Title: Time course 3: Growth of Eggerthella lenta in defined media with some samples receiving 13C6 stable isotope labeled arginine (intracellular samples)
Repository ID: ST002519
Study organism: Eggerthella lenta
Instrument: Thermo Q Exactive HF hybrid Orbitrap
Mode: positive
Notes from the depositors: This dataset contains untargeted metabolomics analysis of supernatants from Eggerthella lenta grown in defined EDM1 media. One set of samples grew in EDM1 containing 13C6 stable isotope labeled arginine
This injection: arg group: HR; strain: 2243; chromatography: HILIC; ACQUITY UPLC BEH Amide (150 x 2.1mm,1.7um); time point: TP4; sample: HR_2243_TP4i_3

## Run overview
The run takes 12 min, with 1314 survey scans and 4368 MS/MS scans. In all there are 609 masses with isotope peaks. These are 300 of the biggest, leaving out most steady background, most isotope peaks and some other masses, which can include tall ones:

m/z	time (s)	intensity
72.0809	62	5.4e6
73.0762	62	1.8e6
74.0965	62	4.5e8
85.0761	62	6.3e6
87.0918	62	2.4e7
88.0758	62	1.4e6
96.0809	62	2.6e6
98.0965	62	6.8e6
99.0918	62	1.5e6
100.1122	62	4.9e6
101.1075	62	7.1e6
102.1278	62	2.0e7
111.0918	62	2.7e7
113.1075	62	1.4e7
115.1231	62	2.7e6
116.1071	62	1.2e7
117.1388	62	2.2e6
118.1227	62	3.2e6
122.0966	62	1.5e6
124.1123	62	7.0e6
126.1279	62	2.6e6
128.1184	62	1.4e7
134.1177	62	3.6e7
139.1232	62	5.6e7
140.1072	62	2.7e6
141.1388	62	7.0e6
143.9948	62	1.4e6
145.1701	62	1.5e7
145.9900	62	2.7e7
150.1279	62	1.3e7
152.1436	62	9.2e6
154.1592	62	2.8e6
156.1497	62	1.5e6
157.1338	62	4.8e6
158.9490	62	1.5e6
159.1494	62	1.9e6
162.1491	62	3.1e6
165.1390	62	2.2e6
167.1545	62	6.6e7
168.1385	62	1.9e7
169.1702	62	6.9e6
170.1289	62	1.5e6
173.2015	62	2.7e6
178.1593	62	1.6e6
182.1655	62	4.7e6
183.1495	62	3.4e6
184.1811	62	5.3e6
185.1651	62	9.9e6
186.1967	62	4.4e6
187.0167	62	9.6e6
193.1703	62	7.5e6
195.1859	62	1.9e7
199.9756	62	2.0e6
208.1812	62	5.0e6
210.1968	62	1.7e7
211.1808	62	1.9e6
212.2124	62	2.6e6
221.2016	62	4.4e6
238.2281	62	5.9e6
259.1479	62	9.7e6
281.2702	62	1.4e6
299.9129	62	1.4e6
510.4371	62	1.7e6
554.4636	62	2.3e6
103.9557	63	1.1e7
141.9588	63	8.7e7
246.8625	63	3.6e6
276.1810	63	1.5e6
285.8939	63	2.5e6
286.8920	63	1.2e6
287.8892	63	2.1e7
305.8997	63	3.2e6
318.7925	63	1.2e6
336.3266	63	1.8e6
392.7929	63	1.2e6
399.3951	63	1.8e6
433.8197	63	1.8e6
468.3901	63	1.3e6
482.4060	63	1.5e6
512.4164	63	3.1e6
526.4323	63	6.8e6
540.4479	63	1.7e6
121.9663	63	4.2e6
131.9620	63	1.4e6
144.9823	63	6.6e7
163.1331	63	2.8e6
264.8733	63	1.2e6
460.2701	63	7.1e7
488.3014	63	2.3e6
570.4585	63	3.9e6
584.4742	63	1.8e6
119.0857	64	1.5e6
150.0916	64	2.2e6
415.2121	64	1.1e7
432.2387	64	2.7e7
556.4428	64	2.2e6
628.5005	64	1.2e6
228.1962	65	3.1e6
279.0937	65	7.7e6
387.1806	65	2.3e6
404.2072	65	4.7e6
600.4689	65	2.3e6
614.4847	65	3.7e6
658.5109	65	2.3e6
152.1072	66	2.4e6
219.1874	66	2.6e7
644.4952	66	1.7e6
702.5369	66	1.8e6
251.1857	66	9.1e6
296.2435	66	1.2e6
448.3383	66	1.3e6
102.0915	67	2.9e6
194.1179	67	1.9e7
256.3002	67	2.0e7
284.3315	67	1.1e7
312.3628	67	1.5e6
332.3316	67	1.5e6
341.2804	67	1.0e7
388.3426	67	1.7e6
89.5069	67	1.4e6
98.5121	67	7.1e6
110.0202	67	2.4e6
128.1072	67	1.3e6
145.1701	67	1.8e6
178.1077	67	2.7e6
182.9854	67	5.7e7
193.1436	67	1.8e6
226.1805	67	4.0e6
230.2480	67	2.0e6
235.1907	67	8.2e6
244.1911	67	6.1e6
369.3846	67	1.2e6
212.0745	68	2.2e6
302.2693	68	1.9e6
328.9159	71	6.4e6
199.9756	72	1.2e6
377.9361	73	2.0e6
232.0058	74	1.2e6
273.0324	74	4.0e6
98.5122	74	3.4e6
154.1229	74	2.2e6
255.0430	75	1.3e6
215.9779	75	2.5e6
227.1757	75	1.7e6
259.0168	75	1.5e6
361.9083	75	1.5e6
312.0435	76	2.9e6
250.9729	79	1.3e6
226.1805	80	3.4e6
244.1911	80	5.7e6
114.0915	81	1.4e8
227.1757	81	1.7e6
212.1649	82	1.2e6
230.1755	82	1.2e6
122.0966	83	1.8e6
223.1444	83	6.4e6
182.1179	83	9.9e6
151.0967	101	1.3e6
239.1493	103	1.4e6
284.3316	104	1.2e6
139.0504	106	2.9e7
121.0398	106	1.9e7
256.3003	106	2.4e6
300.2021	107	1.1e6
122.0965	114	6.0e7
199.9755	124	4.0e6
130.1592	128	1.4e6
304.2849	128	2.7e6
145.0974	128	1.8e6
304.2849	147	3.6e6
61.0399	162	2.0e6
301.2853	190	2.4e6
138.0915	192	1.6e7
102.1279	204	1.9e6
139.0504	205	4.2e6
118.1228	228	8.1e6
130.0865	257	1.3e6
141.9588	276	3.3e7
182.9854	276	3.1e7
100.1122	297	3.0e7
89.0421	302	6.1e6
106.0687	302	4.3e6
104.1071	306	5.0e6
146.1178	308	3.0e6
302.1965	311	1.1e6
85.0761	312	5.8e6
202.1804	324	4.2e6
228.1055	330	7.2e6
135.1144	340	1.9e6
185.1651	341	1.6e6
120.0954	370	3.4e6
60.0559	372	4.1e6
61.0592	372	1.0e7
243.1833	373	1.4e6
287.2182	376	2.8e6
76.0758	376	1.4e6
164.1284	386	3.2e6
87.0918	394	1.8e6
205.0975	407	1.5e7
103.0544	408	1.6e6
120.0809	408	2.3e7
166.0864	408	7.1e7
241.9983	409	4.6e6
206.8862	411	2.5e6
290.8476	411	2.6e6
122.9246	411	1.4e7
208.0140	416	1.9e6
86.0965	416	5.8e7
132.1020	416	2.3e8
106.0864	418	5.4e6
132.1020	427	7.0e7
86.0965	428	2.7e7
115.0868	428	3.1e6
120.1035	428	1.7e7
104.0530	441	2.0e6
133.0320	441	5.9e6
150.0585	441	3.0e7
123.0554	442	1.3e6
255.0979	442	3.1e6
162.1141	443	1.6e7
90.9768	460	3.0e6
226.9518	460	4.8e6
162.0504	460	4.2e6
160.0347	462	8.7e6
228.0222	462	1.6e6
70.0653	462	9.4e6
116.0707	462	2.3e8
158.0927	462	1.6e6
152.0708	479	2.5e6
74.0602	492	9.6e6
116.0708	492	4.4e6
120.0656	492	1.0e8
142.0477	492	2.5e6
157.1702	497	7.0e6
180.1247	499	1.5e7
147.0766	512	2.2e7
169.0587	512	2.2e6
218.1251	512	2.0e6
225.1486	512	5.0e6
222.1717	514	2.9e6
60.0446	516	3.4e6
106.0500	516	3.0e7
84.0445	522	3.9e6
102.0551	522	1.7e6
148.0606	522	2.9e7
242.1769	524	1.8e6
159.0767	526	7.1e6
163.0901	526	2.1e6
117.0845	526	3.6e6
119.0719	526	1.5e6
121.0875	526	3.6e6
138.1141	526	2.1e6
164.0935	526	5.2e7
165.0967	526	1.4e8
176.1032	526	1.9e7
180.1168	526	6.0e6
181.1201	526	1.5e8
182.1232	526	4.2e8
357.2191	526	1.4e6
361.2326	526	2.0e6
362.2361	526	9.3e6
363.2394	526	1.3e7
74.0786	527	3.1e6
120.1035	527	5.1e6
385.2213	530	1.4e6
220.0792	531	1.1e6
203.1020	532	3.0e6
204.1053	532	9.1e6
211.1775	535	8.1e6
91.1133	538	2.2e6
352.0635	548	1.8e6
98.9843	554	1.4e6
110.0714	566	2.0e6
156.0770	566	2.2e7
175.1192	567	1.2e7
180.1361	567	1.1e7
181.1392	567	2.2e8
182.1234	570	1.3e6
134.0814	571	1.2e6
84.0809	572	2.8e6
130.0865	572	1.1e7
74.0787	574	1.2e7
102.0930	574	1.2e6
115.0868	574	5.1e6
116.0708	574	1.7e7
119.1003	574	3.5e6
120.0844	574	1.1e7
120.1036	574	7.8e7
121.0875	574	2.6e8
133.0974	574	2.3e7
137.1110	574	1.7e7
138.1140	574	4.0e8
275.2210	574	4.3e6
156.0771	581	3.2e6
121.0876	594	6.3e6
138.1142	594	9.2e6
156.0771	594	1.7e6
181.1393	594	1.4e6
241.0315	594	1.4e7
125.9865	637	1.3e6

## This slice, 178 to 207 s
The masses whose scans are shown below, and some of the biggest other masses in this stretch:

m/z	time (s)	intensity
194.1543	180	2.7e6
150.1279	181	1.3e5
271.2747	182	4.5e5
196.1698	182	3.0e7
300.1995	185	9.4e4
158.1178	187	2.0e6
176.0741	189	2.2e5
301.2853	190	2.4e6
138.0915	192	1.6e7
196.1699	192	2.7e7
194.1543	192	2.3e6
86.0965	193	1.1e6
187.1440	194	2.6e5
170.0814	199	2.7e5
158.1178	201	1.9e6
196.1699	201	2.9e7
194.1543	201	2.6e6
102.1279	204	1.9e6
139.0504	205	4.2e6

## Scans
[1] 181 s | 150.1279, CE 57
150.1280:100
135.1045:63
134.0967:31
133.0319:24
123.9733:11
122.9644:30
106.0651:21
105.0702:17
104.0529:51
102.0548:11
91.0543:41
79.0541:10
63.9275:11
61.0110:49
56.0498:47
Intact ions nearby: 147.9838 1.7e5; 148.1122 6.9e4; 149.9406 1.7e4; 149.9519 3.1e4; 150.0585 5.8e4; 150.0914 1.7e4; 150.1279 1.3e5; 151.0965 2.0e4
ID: Composition C10H16N+; not identified further.
Assigned peaks: m/z 56.0498 C3H6N+ loss of C7H10 | m/z 79.0541 C6H7+ loss of C4H9N | m/z 91.0543 C7H7+ loss of C3H9N | m/z 105.0702 C8H9+ loss of C2H7N | m/z 106.0651 C7H8N+ loss of C3H8 | m/z 134.0967 C9H12N+ loss of CH4 | m/z 135.1045 C9H13N+• | m/z 150.1280 precursor

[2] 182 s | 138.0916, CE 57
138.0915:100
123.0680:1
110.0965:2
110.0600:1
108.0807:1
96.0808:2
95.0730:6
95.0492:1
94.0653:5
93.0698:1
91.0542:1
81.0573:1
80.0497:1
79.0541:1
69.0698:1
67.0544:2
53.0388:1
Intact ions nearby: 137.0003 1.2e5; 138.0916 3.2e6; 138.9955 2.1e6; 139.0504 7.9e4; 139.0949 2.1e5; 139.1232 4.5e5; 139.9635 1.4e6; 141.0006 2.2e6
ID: Likely formula C8H11NO ([M+H]+, ion C8H12NO+). Class: Pyridines and derivatives.
Assigned peaks: m/z 53.0388 C4H5+ loss of C4H7NO | m/z 67.0544 C5H7+ loss of C3H5NO | m/z 69.0698 C5H9+ loss of C3H3NO | m/z 79.0541 C6H7+ loss of C2H5NO | m/z 80.0497 C5H6N+ loss of C3H6O | m/z 91.0542 C7H7+ loss of CH5NO | m/z 93.0698 C7H9+ loss of CH3NO | m/z 94.0653 C6H8N+ loss of C2H4O | m/z 95.0492 C6H7O+ loss of C2H5N | m/z 96.0808 C6H10N+ loss of C2H2O | m/z 108.0807 C7H10N+ loss of CH2O | m/z 110.0600 C6H8NO+ loss of C2H4 | m/z 110.0965 C7H12N+ loss of CO | m/z 123.0680 C7H9NO+• | m/z 138.0915 precursor

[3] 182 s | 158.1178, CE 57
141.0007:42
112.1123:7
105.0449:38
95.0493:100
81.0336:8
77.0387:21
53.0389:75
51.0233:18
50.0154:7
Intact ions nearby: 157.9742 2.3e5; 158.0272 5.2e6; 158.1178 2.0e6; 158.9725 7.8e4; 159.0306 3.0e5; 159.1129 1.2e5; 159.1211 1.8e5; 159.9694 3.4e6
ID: Composition C8H16NO2+; not identified further.
Assigned peaks: m/z 51.0233 C4H3+ | m/z 53.0389 C4H5+ | m/z 77.0387 C6H5+ | m/z 81.0336 C5H5O+ | m/z 95.0493 C6H7O+ | m/z 112.1123 C7H14N+ loss of CH2O2

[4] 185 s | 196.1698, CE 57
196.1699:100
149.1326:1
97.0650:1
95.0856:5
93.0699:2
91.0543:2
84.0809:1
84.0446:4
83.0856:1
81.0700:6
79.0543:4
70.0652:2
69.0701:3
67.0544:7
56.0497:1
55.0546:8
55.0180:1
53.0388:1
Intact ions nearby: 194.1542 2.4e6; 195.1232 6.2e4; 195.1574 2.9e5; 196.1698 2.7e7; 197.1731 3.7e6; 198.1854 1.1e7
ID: Likely formula C12H21NO ([M+H]+, ion C12H22NO+).
Structure candidates for C12H21NO [M+H]+, most likely first: 0.16 5-[(E)-oct-1-enyl]pyrrolidin-2-one, CCCCCCC=CC1CCC(=O)N1 | 0.84 other
Assigned peaks: m/z 53.0388 C4H5+ | m/z 55.0180 C3H3O+ | m/z 55.0546 C4H7+ | m/z 56.0497 C3H6N+ | m/z 67.0544 C5H7+ | m/z 69.0701 C5H9+ | m/z 70.0652 C4H8N+ | m/z 79.0543 C6H7+ | m/z 81.0700 C6H9+ | m/z 83.0856 C6H11+ | m/z 84.0446 C4H6NO+ | m/z 84.0809 C5H10N+ | m/z 91.0543 C7H7+ | m/z 93.0699 C7H9+ | m/z 95.0856 C7H11+ | m/z 97.0650 C6H9O+ loss of C6H13N | m/z 149.1326 C11H17+ loss of CH5NO | m/z 196.1699 precursor

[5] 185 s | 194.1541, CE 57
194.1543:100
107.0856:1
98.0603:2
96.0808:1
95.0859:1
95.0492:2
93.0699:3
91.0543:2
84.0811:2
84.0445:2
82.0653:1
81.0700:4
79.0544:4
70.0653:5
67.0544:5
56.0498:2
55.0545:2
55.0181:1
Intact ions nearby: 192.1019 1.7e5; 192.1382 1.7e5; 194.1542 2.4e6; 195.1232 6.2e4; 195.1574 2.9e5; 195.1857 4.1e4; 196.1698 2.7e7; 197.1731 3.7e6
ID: Likely formula C12H19NO ([M+H]+, ion C12H20NO+).
Structure candidates for C12H19NO [M+H]+, most likely first: 0.15 1-azatricyclo[7.3.1.05,13]tridecan-2-one, O=C1CCC2CCCC3CCCN1C32 | 0.06 4-methyl-9-azatricyclo[7.3.0.03,5]dodecan-8-one, CC1C2CCC(=O)N3CCCC3CC12 | 0.05 C=CCC1CCCC(=O)N2CCCC12 | 0.74 other
Assigned peaks: m/z 55.0181 C3H3O+ | m/z 55.0545 C4H7+ | m/z 56.0498 C3H6N+ | m/z 67.0544 C5H7+ | m/z 70.0653 C4H8N+ | m/z 79.0544 C6H7+ | m/z 81.0700 C6H9+ | m/z 82.0653 C5H8N+ | m/z 84.0445 C4H6NO+ | m/z 84.0811 C5H10N+ | m/z 91.0543 C7H7+ | m/z 93.0699 C7H9+ | m/z 95.0492 C6H7O+ loss of C6H13N | m/z 95.0859 C7H11+ loss of C5H9NO | m/z 96.0808 C6H10N+ loss of C6H10O | m/z 98.0603 C5H8NO+ loss of C7H12 | m/z 107.0856 C8H11+ loss of C4H9NO | m/z 194.1543 precursor

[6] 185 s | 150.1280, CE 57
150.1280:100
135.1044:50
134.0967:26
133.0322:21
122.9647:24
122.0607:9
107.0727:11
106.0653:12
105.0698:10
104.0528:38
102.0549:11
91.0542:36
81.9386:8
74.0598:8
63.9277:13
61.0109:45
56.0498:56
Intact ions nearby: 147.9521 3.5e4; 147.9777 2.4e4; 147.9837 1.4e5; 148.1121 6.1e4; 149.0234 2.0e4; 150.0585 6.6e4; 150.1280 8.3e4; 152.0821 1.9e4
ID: Composition C10H16N+; not identified further.
Assigned peaks: m/z 56.0498 C3H6N+ loss of C7H10 | m/z 91.0542 C7H7+ loss of C3H9N | m/z 105.0698 C8H9+ loss of C2H7N | m/z 106.0653 C7H8N+ loss of C3H8 | m/z 107.0727 C7H9N+• | m/z 134.0967 C9H12N+ loss of CH4 | m/z 135.1044 C9H13N+• | m/z 150.1280 precursor

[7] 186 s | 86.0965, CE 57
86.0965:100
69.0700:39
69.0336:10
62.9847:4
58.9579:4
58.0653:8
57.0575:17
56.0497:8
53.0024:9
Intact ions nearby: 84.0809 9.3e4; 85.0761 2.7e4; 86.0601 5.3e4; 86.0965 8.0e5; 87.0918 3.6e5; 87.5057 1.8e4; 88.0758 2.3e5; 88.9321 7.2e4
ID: Composition C5H12N+; not identified further.
Assigned peaks: m/z 56.0497 C3H6N+ loss of C2H6 | m/z 58.0653 C3H8N+ loss of C2H4 | m/z 69.0700 C5H9+ loss of NH3 | m/z 86.0965 precursor

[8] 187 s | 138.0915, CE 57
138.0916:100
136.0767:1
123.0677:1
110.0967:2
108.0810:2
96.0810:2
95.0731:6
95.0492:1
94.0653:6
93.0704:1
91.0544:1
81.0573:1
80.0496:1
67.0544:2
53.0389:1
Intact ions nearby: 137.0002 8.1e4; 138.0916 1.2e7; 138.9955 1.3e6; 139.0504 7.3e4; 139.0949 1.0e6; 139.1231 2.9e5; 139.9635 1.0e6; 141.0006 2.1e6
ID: Likely formula C8H11NO ([M+H]+, ion C8H12NO+). Class: Pyridines and derivatives.
Assigned peaks: m/z 53.0389 C4H5+ loss of C4H7NO | m/z 67.0544 C5H7+ loss of C3H5NO | m/z 80.0496 C5H6N+ loss of C3H6O | m/z 91.0544 C7H7+ loss of CH5NO | m/z 93.0704 C7H9+ loss of CH3NO | m/z 94.0653 C6H8N+ loss of C2H4O | m/z 95.0492 C6H7O+ loss of C2H5N | m/z 96.0810 C6H10N+ loss of C2H2O | m/z 108.0810 C7H10N+ loss of CH2O | m/z 110.0967 C7H12N+ loss of CO | m/z 123.0677 C7H9NO+• | m/z 138.0916 precursor

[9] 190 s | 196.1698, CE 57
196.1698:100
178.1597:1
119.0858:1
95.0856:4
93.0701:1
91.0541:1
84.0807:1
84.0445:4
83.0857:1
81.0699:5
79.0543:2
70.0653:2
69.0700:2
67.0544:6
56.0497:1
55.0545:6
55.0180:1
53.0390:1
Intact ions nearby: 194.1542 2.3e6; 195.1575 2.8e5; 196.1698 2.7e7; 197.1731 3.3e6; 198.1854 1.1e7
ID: Likely formula C12H21NO ([M+H]+, ion C12H22NO+).
Structure candidates for C12H21NO [M+H]+, most likely first: 0.16 5-[(E)-oct-1-enyl]pyrrolidin-2-one, CCCCCCC=CC1CCC(=O)N1 | 0.84 other
Assigned peaks: m/z 53.0390 C4H5+ | m/z 55.0180 C3H3O+ | m/z 55.0545 C4H7+ | m/z 56.0497 C3H6N+ | m/z 67.0544 C5H7+ | m/z 69.0700 C5H9+ | m/z 70.0653 C4H8N+ | m/z 79.0543 C6H7+ | m/z 81.0699 C6H9+ | m/z 83.0857 C6H11+ | m/z 84.0445 C4H6NO+ | m/z 84.0807 C5H10N+ | m/z 91.0541 C7H7+ | m/z 93.0701 C7H9+ | m/z 95.0856 C7H11+ | m/z 119.0858 C9H11+ | m/z 178.1597 C12H20N+ loss of H2O | m/z 196.1698 precursor

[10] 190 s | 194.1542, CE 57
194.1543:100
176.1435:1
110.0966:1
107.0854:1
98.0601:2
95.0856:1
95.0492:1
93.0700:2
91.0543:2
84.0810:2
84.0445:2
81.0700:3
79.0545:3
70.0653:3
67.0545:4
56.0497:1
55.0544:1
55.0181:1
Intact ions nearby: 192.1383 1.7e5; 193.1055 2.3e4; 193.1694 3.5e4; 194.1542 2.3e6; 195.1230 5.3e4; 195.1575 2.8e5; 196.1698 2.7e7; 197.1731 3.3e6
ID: Likely formula C12H19NO ([M+H]+, ion C12H20NO+).
Structure candidates for C12H19NO [M+H]+, most likely first: 0.15 1-azatricyclo[7.3.1.05,13]tridecan-2-one, O=C1CCC2CCCC3CCCN1C32 | 0.06 4-methyl-9-azatricyclo[7.3.0.03,5]dodecan-8-one, CC1C2CCC(=O)N3CCCC3CC12 | 0.05 C=CCC1CCCC(=O)N2CCCC12 | 0.74 other
Assigned peaks: m/z 55.0181 C3H3O+ | m/z 55.0544 C4H7+ | m/z 56.0497 C3H6N+ | m/z 67.0545 C5H7+ | m/z 70.0653 C4H8N+ | m/z 79.0545 C6H7+ | m/z 81.0700 C6H9+ | m/z 84.0445 C4H6NO+ | m/z 84.0810 C5H10N+ | m/z 91.0543 C7H7+ | m/z 93.0700 C7H9+ | m/z 95.0492 C6H7O+ loss of C6H13N | m/z 95.0856 C7H11+ loss of C5H9NO | m/z 98.0601 C5H8NO+ loss of C7H12 | m/z 107.0854 C8H11+ loss of C4H9NO | m/z 110.0966 C7H12N+ loss of C5H8O | m/z 176.1435 C12H18N+ loss of H2O | m/z 194.1543 precursor

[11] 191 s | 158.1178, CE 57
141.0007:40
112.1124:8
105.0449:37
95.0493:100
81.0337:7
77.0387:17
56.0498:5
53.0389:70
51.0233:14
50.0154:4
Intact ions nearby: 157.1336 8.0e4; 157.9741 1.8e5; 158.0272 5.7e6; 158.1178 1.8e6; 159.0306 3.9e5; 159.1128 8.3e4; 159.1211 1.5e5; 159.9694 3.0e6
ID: Composition C8H16NO2+; not identified further.
Assigned peaks: m/z 51.0233 C4H3+ | m/z 53.0389 C4H5+ | m/z 56.0498 C3H6N+ | m/z 77.0387 C6H5+ | m/z 81.0337 C5H5O+ | m/z 95.0493 C6H7O+ | m/z 112.1124 C7H14N+ loss of CH2O2

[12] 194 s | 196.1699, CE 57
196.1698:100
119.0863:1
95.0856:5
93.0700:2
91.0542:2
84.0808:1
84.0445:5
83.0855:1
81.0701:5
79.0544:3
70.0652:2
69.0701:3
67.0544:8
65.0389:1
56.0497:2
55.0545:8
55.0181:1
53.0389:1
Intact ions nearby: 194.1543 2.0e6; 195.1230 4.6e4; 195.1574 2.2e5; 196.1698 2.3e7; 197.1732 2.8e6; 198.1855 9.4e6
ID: Likely formula C12H21NO ([M+H]+, ion C12H22NO+).
Structure candidates for C12H21NO [M+H]+, most likely first: 0.17 5-[(E)-oct-1-enyl]pyrrolidin-2-one, CCCCCCC=CC1CCC(=O)N1 | 0.83 other
Assigned peaks: m/z 53.0389 C4H5+ | m/z 55.0181 C3H3O+ | m/z 55.0545 C4H7+ | m/z 56.0497 C3H6N+ | m/z 65.0389 C5H5+ | m/z 67.0544 C5H7+ | m/z 69.0701 C5H9+ | m/z 70.0652 C4H8N+ | m/z 79.0544 C6H7+ | m/z 81.0701 C6H9+ | m/z 83.0855 C6H11+ | m/z 84.0445 C4H6NO+ | m/z 84.0808 C5H10N+ | m/z 91.0542 C7H7+ | m/z 93.0700 C7H9+ | m/z 95.0856 C7H11+ | m/z 119.0863 C9H11+ | m/z 196.1698 precursor

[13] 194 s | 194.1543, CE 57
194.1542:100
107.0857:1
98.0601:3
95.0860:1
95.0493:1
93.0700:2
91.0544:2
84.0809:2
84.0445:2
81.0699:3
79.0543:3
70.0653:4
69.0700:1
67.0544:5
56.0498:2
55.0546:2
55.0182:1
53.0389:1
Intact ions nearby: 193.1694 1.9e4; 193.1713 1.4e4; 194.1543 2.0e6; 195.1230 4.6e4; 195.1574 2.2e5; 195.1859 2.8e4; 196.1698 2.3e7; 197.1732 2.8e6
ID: Likely formula C12H19NO ([M+H]+, ion C12H20NO+).
Structure candidates for C12H19NO [M+H]+, most likely first: 0.15 1-azatricyclo[7.3.1.05,13]tridecan-2-one, O=C1CCC2CCCC3CCCN1C32 | 0.06 4-methyl-9-azatricyclo[7.3.0.03,5]dodecan-8-one, CC1C2CCC(=O)N3CCCC3CC12 | 0.05 C=CCC1CCCC(=O)N2CCCC12 | 0.74 other
Assigned peaks: m/z 53.0389 C4H5+ | m/z 55.0182 C3H3O+ | m/z 55.0546 C4H7+ | m/z 56.0498 C3H6N+ | m/z 67.0544 C5H7+ | m/z 69.0700 C5H9+ | m/z 70.0653 C4H8N+ | m/z 79.0543 C6H7+ | m/z 81.0699 C6H9+ | m/z 84.0445 C4H6NO+ | m/z 84.0809 C5H10N+ | m/z 91.0544 C7H7+ | m/z 93.0700 C7H9+ | m/z 95.0493 C6H7O+ loss of C6H13N | m/z 95.0860 C7H11+ loss of C5H9NO | m/z 98.0601 C5H8NO+ loss of C7H12 | m/z 107.0857 C8H11+ loss of C4H9NO | m/z 194.1542 precursor

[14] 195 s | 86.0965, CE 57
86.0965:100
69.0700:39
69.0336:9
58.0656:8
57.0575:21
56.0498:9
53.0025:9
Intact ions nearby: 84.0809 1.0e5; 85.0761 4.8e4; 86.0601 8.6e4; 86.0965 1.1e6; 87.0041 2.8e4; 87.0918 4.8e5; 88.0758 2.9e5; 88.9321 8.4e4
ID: Composition C5H12N+; not identified further.
Assigned peaks: m/z 56.0498 C3H6N+ loss of C2H6 | m/z 58.0656 C3H8N+ loss of C2H4 | m/z 69.0700 C5H9+ loss of NH3 | m/z 86.0965 precursor

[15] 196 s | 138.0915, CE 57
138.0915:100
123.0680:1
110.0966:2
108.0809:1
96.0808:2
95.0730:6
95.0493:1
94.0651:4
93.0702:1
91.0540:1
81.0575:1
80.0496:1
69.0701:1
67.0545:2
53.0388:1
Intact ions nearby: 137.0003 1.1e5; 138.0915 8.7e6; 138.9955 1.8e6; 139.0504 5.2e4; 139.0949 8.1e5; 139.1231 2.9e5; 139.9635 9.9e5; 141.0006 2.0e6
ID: Likely formula C8H11NO ([M+H]+, ion C8H12NO+). Class: Pyridines and derivatives.
Assigned peaks: m/z 53.0388 C4H5+ loss of C4H7NO | m/z 67.0545 C5H7+ loss of C3H5NO | m/z 69.0701 C5H9+ loss of C3H3NO | m/z 80.0496 C5H6N+ loss of C3H6O | m/z 91.0540 C7H7+ loss of CH5NO | m/z 93.0702 C7H9+ loss of CH3NO | m/z 94.0651 C6H8N+ loss of C2H4O | m/z 95.0493 C6H7O+ loss of C2H5N | m/z 96.0808 C6H10N+ loss of C2H2O | m/z 108.0809 C7H10N+ loss of CH2O | m/z 110.0966 C7H12N+ loss of CO | m/z 123.0680 C7H9NO+• | m/z 138.0915 precursor

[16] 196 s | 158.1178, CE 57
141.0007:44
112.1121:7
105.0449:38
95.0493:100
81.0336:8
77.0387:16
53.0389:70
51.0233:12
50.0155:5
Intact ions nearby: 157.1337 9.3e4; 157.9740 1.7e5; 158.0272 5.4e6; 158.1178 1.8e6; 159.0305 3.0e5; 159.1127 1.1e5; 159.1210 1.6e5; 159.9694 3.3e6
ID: Composition C8H16NO2+; not identified further.
Assigned peaks: m/z 51.0233 C4H3+ | m/z 53.0389 C4H5+ | m/z 77.0387 C6H5+ | m/z 81.0336 C5H5O+ | m/z 95.0493 C6H7O+ | m/z 112.1121 C7H14N+ loss of CH2O2

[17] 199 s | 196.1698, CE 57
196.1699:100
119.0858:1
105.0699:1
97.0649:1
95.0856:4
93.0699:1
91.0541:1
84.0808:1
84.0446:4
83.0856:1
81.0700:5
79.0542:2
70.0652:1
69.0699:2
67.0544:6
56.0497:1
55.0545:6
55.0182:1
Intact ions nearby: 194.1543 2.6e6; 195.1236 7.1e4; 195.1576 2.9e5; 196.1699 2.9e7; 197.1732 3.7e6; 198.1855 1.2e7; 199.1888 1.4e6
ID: Likely formula C12H21NO ([M+H]+, ion C12H22NO+).
Structure candidates for C12H21NO [M+H]+, most likely first: 0.16 5-[(E)-oct-1-enyl]pyrrolidin-2-one, CCCCCCC=CC1CCC(=O)N1 | 0.84 other
Assigned peaks: m/z 55.0182 C3H3O+ | m/z 55.0545 C4H7+ | m/z 56.0497 C3H6N+ | m/z 67.0544 C5H7+ | m/z 69.0699 C5H9+ | m/z 70.0652 C4H8N+ | m/z 79.0542 C6H7+ | m/z 81.0700 C6H9+ | m/z 83.0856 C6H11+ | m/z 84.0446 C4H6NO+ | m/z 84.0808 C5H10N+ | m/z 91.0541 C7H7+ | m/z 93.0699 C7H9+ | m/z 95.0856 C7H11+ | m/z 97.0649 C6H9O+ loss of C6H13N | m/z 105.0699 C8H9+ | m/z 119.0858 C9H11+ | m/z 196.1699 precursor

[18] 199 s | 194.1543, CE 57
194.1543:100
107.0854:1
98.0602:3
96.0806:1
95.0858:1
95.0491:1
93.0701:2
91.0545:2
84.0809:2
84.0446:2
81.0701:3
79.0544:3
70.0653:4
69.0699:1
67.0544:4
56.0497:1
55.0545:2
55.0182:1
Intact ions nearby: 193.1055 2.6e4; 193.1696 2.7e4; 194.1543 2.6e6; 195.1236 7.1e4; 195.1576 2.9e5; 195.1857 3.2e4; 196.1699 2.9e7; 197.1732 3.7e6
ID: Likely formula C12H19NO ([M+H]+, ion C12H20NO+).
Structure candidates for C12H19NO [M+H]+, most likely first: 0.15 1-azatricyclo[7.3.1.05,13]tridecan-2-one, O=C1CCC2CCCC3CCCN1C32 | 0.06 4-methyl-9-azatricyclo[7.3.0.03,5]dodecan-8-one, CC1C2CCC(=O)N3CCCC3CC12 | 0.05 C=CCC1CCCC(=O)N2CCCC12 | 0.74 other
Assigned peaks: m/z 55.0182 C3H3O+ | m/z 55.0545 C4H7+ | m/z 56.0497 C3H6N+ | m/z 67.0544 C5H7+ | m/z 69.0699 C5H9+ | m/z 70.0653 C4H8N+ | m/z 79.0544 C6H7+ | m/z 81.0701 C6H9+ | m/z 84.0446 C4H6NO+ | m/z 84.0809 C5H10N+ | m/z 91.0545 C7H7+ | m/z 93.0701 C7H9+ | m/z 95.0491 C6H7O+ loss of C6H13N | m/z 95.0858 C7H11+ loss of C5H9NO | m/z 96.0806 C6H10N+ loss of C6H10O | m/z 98.0602 C5H8NO+ loss of C7H12 | m/z 107.0854 C8H11+ loss of C4H9NO | m/z 194.1543 precursor

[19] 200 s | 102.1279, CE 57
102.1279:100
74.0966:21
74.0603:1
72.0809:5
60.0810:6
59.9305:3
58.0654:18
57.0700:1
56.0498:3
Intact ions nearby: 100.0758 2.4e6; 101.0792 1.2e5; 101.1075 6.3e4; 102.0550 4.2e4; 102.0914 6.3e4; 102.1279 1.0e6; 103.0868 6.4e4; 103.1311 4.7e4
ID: Likely formula C6H15N ([M+H]+, ion C6H16N+). Class: Organonitrogen compounds.
Structure candidates for C6H15N [M+H]+, most likely first: 0.44 Triethylamine, CCN(CC)CC | 0.56 other
Assigned peaks: m/z 57.0700 C4H9+ loss of C2H7N | m/z 58.0654 C3H8N+ loss of C3H8 | m/z 60.0810 C3H10N+ loss of C3H6 | m/z 72.0809 C4H10N+ loss of C2H6 | m/z 74.0966 C4H12N+ loss of C2H4 | m/z 102.1279 precursor

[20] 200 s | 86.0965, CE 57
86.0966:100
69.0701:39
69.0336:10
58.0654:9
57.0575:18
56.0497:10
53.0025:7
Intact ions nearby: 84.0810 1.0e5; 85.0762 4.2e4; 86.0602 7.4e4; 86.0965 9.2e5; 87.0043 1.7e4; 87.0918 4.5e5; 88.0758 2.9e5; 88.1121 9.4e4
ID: Composition C5H12N+; not identified further.
Assigned peaks: m/z 56.0497 C3H6N+ loss of C2H6 | m/z 58.0654 C3H8N+ loss of C2H4 | m/z 69.0701 C5H9+ loss of NH3 | m/z 86.0966 precursor

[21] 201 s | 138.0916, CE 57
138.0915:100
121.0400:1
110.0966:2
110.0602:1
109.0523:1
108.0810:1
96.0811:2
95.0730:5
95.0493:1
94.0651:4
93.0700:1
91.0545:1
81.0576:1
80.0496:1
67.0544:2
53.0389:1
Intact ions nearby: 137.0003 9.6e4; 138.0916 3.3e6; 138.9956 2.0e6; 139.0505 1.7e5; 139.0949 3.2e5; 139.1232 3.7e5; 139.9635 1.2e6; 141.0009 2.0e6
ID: Likely formula C8H11NO ([M+H]+, ion C8H12NO+). Class: Pyridines and derivatives.
Assigned peaks: m/z 53.0389 C4H5+ loss of C4H7NO | m/z 67.0544 C5H7+ loss of C3H5NO | m/z 80.0496 C5H6N+ loss of C3H6O | m/z 91.0545 C7H7+ loss of CH5NO | m/z 93.0700 C7H9+ loss of CH3NO | m/z 94.0651 C6H8N+ loss of C2H4O | m/z 95.0493 C6H7O+ loss of C2H5N | m/z 96.0811 C6H10N+ loss of C2H2O | m/z 108.0810 C7H10N+ loss of CH2O | m/z 109.0523 C6H7NO+• | m/z 110.0602 C6H8NO+ loss of C2H4 | m/z 110.0966 C7H12N+ loss of CO | m/z 138.0915 precursor

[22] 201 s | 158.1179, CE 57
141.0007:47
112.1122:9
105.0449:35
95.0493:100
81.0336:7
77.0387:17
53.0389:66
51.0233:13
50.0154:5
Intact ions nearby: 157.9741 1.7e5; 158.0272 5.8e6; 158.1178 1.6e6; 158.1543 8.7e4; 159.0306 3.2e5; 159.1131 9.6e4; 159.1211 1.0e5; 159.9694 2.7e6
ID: Composition C8H16NO2+; not identified further.
Assigned peaks: m/z 51.0233 C4H3+ | m/z 53.0389 C4H5+ | m/z 77.0387 C6H5+ | m/z 81.0336 C5H5O+ | m/z 95.0493 C6H7O+ | m/z 112.1122 C7H14N+ loss of CH2O2

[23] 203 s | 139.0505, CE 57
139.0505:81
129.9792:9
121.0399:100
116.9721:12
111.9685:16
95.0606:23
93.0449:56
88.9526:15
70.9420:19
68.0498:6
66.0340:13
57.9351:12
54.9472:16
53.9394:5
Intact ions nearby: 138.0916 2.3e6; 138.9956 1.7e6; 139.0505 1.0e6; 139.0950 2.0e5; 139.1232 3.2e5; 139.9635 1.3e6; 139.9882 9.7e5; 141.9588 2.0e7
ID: Likely formula C6H6N2O2 ([M+H]+, ion C6H7N2O2+).
Structure candidates for C6H6N2O2 [M+H]+, most likely first: 0.19 Urocanic acid, O=C(O)C=Cc1cnc[nH]1 | 0.04 2-methanimidoyl-1H-pyrrole-3-carboxylic acid, N=Cc1[nH]ccc1C(=O)O | 0.03 2-aminonicotinic acid, Nc1ncccc1C(=O)O | 0.74 other
Assigned peaks: m/z 66.0340 C4H4N+ loss of C2H3NO2 | m/z 68.0498 C4H6N+ loss of C2HNO2 | m/z 93.0449 C5H5N2+ loss of CH2O2 | m/z 95.0606 C5H7N2+ loss of CO2 | m/z 121.0399 C6H5N2O+ loss of H2O | m/z 139.0505 precursor

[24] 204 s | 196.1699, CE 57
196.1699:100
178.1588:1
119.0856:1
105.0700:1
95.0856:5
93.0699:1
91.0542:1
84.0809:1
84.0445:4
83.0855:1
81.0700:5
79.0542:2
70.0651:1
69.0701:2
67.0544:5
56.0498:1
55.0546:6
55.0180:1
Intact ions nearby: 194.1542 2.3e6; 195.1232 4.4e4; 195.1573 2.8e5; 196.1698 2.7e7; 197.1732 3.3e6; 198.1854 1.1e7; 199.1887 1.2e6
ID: Likely formula C12H21NO ([M+H]+, ion C12H22NO+).
Structure candidates for C12H21NO [M+H]+, most likely first: 0.16 5-[(E)-oct-1-enyl]pyrrolidin-2-one, CCCCCCC=CC1CCC(=O)N1 | 0.84 other
Assigned peaks: m/z 55.0180 C3H3O+ | m/z 55.0546 C4H7+ | m/z 56.0498 C3H6N+ | m/z 67.0544 C5H7+ | m/z 69.0701 C5H9+ | m/z 70.0651 C4H8N+ | m/z 79.0542 C6H7+ | m/z 81.0700 C6H9+ | m/z 83.0855 C6H11+ | m/z 84.0445 C4H6NO+ | m/z 84.0809 C5H10N+ | m/z 91.0542 C7H7+ | m/z 93.0699 C7H9+ | m/z 95.0856 C7H11+ | m/z 105.0700 C8H9+ | m/z 119.0856 C9H11+ | m/z 178.1588 C12H20N+ loss of H2O | m/z 196.1699 precursor

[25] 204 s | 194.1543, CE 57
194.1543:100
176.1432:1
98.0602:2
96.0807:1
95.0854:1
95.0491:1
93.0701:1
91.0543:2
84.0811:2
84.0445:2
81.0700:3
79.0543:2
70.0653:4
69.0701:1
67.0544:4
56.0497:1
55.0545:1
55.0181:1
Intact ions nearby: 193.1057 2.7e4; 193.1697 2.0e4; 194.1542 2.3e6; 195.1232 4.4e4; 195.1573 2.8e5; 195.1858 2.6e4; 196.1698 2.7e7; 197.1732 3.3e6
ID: Likely formula C12H19NO ([M+H]+, ion C12H20NO+).
Structure candidates for C12H19NO [M+H]+, most likely first: 0.15 1-azatricyclo[7.3.1.05,13]tridecan-2-one, O=C1CCC2CCCC3CCCN1C32 | 0.06 4-methyl-9-azatricyclo[7.3.0.03,5]dodecan-8-one, CC1C2CCC(=O)N3CCCC3CC12 | 0.05 C=CCC1CCCC(=O)N2CCCC12 | 0.74 other
Assigned peaks: m/z 55.0181 C3H3O+ | m/z 55.0545 C4H7+ | m/z 56.0497 C3H6N+ | m/z 67.0544 C5H7+ | m/z 69.0701 C5H9+ | m/z 70.0653 C4H8N+ | m/z 79.0543 C6H7+ | m/z 81.0700 C6H9+ | m/z 84.0445 C4H6NO+ | m/z 84.0811 C5H10N+ | m/z 91.0543 C7H7+ | m/z 93.0701 C7H9+ | m/z 95.0491 C6H7O+ loss of C6H13N | m/z 95.0854 C7H11+ loss of C5H9NO | m/z 96.0807 C6H10N+ loss of C6H10O | m/z 98.0602 C5H8NO+ loss of C7H12 | m/z 176.1432 C12H18N+ loss of H2O | m/z 194.1543 precursor

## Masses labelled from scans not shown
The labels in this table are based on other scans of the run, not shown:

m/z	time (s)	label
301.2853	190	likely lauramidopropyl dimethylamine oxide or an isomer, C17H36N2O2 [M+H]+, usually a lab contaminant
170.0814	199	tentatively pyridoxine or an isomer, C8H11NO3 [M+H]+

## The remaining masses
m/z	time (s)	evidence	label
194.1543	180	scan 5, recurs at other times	probably C12H19NO [M+H]+ (perhaps background, or a peak's tail)
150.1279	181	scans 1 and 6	C10H16N+
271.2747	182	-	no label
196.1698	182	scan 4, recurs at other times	probably C12H21NO [M+H]+ (perhaps background, or a peak's tail)
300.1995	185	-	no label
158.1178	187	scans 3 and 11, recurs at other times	C8H16NO2+ (perhaps background, or a peak's tail)
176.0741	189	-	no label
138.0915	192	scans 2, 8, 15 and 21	probably C8H11NO [M+H]+
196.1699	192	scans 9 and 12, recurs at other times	probably C12H21NO [M+H]+ (perhaps background, or a peak's tail)
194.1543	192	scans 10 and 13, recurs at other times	probably C12H19NO [M+H]+ (perhaps background, or a peak's tail)
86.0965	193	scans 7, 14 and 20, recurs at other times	C5H12N+ (perhaps background, or a peak's tail)
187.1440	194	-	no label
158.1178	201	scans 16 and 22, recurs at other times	C8H16NO2+ (perhaps background, or a peak's tail)
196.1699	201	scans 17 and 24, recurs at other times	probably C12H21NO [M+H]+ (perhaps background, or a peak's tail)
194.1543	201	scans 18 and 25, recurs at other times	probably C12H19NO [M+H]+ (perhaps background, or a peak's tail)
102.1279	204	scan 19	probably C6H15N [M+H]+
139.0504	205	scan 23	probably C6H6N2O2 [M+H]+